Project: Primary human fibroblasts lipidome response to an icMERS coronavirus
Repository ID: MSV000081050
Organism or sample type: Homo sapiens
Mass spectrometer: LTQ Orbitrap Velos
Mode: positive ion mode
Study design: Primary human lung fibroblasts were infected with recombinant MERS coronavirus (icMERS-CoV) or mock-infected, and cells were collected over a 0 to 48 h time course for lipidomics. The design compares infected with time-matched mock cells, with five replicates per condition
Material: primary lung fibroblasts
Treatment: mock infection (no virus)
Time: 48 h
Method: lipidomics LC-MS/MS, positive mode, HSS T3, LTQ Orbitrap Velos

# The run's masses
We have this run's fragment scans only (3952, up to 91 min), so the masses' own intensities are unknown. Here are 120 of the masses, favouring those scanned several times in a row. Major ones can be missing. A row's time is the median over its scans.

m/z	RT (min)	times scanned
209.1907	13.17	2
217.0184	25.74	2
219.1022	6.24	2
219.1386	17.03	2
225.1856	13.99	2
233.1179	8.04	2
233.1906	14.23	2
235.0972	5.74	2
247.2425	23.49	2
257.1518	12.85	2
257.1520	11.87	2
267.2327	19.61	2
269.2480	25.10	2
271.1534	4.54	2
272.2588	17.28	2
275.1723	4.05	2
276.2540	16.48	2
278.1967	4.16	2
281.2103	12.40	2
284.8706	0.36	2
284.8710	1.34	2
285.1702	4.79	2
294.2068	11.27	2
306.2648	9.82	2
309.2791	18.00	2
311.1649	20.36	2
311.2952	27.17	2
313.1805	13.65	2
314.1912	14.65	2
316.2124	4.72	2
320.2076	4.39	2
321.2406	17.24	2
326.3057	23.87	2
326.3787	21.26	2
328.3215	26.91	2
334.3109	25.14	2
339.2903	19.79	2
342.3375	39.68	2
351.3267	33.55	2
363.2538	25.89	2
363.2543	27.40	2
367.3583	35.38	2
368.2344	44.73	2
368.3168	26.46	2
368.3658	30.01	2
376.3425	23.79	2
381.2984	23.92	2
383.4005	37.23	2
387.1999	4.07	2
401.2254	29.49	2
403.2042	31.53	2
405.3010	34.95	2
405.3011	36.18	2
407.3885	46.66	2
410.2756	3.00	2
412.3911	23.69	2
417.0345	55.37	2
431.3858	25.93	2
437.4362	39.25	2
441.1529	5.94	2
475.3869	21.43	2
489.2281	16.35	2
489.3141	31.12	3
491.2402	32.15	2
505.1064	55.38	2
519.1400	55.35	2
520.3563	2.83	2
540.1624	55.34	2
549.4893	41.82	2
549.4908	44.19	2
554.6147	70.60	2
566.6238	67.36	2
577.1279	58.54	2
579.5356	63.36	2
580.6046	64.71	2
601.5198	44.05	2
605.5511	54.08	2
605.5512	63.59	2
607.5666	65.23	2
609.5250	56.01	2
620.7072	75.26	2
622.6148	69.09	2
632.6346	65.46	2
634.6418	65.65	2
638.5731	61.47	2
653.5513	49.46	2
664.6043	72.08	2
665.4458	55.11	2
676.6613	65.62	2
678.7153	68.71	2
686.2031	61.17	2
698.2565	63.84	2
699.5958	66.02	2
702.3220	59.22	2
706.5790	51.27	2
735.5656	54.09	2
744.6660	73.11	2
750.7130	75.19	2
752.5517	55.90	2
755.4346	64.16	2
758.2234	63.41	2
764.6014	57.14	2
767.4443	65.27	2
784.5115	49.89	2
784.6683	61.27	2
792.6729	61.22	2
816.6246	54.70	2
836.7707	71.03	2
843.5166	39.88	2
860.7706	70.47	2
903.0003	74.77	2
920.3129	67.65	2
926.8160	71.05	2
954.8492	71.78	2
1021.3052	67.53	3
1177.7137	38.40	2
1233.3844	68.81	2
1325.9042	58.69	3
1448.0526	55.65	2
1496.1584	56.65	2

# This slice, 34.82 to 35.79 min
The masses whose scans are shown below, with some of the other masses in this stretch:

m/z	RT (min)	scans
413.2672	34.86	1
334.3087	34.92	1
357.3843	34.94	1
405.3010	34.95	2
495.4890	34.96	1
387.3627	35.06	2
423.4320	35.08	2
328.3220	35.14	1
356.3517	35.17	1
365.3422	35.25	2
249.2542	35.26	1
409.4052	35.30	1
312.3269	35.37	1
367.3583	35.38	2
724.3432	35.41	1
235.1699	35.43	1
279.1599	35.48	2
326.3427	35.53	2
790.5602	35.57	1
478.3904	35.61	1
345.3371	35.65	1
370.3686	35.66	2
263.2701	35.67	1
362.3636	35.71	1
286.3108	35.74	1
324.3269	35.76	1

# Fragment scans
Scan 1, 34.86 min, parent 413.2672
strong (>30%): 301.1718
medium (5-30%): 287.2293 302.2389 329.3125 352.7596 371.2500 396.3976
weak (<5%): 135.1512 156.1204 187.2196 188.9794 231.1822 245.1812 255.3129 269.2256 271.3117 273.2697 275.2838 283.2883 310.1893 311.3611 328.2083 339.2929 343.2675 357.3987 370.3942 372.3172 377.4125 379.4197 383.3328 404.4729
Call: Best ion formula, uncertain: C24H38NaO4+. A better scan would help confirm this. Much of the strong signal is not assigned to this ion.

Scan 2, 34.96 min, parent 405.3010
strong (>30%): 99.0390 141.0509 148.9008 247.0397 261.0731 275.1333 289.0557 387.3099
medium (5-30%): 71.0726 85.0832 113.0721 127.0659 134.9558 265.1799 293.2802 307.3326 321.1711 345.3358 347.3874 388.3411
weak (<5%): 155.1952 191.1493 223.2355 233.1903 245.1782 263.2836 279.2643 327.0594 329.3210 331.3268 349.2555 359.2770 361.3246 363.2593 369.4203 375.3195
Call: Best ion formula, uncertain: C25H41O4+. A better scan would help confirm this. Much of the strong signal is not assigned to this ion.

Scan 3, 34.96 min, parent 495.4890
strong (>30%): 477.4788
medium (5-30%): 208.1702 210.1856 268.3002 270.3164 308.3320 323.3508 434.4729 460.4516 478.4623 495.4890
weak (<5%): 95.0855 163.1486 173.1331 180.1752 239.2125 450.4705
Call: Ion C31H63N2O2+, likely [M+H]+ of C31H62N2O2; structure open.
Peak formulas, by exact mass:
- 180.1752 C12H22N+
- 208.1702 C13H22NO+
- 210.1856 C13H24NO+
- 239.2125 C14H27N2O+
- 268.3002 C18H38N+
- 270.3164 C18H40N+
- 308.3320 C21H42N+ loss of C10H21NO2
- 434.4729 C30H60N+ loss of CH3NO2
- 460.4516 C31H58NO+ loss of H2O + NH3
- 477.4788 C31H61N2O+ loss of H2O
- 478.4623 C31H60NO2+ loss of NH3
- 495.4890 precursor

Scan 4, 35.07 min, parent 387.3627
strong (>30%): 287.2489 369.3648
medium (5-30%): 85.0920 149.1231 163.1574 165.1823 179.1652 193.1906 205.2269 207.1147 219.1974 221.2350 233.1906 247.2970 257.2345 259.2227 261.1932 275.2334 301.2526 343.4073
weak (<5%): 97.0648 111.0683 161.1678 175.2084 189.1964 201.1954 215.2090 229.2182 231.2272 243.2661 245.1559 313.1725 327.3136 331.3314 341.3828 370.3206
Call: Best ion formula, uncertain: C27H47O+. Much of the strong signal is not assigned to this ion.

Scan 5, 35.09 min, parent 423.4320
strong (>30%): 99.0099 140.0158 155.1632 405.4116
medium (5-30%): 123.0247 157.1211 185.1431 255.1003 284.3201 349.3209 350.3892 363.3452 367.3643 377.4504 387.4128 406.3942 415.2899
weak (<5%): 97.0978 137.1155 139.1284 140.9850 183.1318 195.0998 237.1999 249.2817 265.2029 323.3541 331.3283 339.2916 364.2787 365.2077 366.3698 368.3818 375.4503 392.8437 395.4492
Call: Best ion formula, uncertain: C27H55N2O+. A better scan would help confirm this. Much of the strong signal is not assigned to this ion.

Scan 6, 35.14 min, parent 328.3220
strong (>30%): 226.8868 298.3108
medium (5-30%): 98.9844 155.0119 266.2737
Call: Best ion formula, uncertain: C20H42NO2+.
Peak formulas, by exact mass:
- 298.3108 C19H40NO+ loss of CH2O

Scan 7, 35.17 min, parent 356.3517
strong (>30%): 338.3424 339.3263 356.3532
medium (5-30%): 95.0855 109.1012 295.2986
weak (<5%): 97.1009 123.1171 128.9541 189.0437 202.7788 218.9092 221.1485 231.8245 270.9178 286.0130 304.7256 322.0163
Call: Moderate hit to Arachidoyl Ethanolamide, CCCCCCCCCCCCCCCCCCCC(=O)NCCO; C22H45NO2 as [M+H]+. The formula is firmer than the structure. In shorthand, NAE 20:0. Branching and double-bond position are not determined by this spectrum. Class: Organonitrogen compounds.
Peak formulas, by exact mass:
- 95.0855 C7H11+
- 97.1009 C7H13+
- 109.1012 C8H13+
- 338.3424 C22H44NO+ loss of H2O
- 339.3263 C22H43O2+ loss of NH3
- 356.3532 precursor

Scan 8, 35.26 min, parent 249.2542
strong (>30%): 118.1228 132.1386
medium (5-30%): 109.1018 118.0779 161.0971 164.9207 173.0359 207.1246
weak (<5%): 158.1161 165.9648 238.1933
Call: Small ions: 132.1386 C7H18NO+, 118.1228 C6H16NO+.

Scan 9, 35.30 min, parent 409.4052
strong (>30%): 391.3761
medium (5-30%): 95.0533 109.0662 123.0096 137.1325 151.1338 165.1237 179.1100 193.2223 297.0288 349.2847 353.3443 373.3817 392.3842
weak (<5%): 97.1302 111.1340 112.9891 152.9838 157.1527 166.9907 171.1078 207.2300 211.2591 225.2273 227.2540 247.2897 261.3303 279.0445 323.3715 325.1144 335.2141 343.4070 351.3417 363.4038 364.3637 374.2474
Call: Small ions: 165.1237 C6H17N2O3+, 137.1325 C10H17+.

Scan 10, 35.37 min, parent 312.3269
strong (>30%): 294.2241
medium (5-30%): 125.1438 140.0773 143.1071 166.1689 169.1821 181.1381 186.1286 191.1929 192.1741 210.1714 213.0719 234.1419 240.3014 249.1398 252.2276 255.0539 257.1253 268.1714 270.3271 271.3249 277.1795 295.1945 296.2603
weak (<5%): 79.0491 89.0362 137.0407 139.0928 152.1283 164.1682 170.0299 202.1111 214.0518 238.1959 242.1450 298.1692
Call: Best ion formula, uncertain: C20H42NO+. A better scan would help confirm this.

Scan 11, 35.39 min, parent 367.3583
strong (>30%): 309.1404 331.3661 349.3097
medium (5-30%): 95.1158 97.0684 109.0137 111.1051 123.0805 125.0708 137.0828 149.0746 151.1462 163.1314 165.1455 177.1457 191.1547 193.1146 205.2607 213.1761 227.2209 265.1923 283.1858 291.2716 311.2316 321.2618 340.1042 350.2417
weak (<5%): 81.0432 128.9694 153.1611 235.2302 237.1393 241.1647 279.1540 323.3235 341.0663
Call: Best ion formula, uncertain: C24H47O2+. A better scan would help confirm this. Much of the strong signal is not assigned to this ion.

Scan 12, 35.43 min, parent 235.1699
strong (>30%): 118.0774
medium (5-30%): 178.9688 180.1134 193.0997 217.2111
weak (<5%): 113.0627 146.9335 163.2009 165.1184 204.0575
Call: Ion C15H23O2+, likely [M+H]+ of C15H22O2; structure open.
Peak formulas, by exact mass:
- 118.0774 C9H10+•

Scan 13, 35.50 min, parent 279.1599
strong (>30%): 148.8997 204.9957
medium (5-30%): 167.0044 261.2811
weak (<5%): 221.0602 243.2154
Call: Ion formula C16H23O4+; adduct and structure open. A better scan would help confirm this. Much of the strong signal is not assigned to this ion.

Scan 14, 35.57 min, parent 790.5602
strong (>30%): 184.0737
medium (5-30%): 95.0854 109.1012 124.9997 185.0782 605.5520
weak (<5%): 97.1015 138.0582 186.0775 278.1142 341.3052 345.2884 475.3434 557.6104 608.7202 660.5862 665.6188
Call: Ion C42H81NO10P+, likely [M+H]+ of C42H80NO10P; structure open. Likely class: Glycerophospholipids.
Peak formulas, by exact mass:
- 95.0854 C7H11+
- 109.1012 C8H13+
- 124.9997 C2H6O4P+
- 184.0737 C5H15NO4P+
- 605.5520 C39H73O4+ loss of C3H8NO6P

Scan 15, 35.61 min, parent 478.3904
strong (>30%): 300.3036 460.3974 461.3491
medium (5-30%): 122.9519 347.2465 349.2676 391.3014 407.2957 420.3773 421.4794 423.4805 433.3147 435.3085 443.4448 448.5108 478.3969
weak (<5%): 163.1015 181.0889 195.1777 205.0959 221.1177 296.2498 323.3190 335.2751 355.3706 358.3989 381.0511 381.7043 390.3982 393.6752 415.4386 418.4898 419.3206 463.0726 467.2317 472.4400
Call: Best ion formula, uncertain: C29H52NO4+.

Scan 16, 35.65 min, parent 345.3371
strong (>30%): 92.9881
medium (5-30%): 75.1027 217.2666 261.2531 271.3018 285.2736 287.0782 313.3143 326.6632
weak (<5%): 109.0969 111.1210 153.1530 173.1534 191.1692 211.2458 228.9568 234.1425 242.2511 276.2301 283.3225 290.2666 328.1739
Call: Ion formula C21H45O3+; adduct and structure open. A better scan would help confirm this. Much of the strong signal is not assigned to this ion.

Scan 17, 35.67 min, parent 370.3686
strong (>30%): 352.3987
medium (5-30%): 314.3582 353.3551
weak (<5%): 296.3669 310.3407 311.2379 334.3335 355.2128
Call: Ion formula C23H48NO2+; adduct and structure open. A better scan would help confirm this. Much of the strong signal is not assigned to this ion.

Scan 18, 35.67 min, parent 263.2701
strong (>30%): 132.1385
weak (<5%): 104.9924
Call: Best ion formula, uncertain: C14H35N2O2+.
Peak formulas, by exact mass:
- 132.1385 C7H18NO+ loss of C7H17NO

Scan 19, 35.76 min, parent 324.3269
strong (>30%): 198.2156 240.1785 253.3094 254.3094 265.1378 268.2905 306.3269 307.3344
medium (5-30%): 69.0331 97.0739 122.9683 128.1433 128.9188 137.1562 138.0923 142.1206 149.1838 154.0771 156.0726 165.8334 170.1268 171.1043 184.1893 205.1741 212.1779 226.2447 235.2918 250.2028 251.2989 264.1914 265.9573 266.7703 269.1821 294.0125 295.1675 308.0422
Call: Best ion formula, uncertain: C21H42NO+. A better scan would help confirm this. Much of the strong signal is not assigned to this ion.

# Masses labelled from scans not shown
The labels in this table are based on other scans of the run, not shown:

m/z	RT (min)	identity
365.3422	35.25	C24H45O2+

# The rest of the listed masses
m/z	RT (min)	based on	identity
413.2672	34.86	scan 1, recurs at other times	tentatively C24H38NaO4+ (the spectrum may be mixed) (perhaps background, or a peak's tail)
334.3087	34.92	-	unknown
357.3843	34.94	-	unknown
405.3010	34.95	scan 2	tentatively C25H41O4+ (the spectrum may be mixed)
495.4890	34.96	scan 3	probably C31H62N2O2 [M+H]+
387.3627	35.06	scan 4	tentatively C27H47O+ (the spectrum may be mixed)
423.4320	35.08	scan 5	tentatively C27H55N2O+ (the spectrum may be mixed)
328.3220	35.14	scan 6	tentatively C20H42NO2+
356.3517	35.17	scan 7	tentatively Arachidoyl Ethanolamide or an isomer, C22H45NO2 [M+H]+
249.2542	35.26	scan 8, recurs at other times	unknown (perhaps background, or a peak's tail)
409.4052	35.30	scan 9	unknown
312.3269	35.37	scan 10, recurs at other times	tentatively C20H42NO+ (perhaps background, or a peak's tail)
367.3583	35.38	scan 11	tentatively C24H47O2+ (the spectrum may be mixed)
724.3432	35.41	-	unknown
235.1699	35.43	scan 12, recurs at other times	probably C15H22O2 [M+H]+ (perhaps background, or a peak's tail)
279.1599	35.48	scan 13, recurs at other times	probably C16H23O4+ (the spectrum may be mixed) (perhaps background, or a peak's tail)
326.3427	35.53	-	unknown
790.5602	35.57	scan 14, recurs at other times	probably C42H80NO10P [M+H]+ (perhaps background, or a peak's tail)
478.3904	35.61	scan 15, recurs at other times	tentatively C29H52NO4+ (perhaps background, or a peak's tail)
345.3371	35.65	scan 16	probably C21H45O3+ (the spectrum may be mixed)
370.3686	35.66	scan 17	probably C23H48NO2+ (the spectrum may be mixed)
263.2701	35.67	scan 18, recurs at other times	tentatively C14H35N2O2+ (perhaps background, or a peak's tail)
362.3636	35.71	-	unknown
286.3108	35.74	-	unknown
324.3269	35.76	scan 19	tentatively C21H42NO+ (the spectrum may be mixed)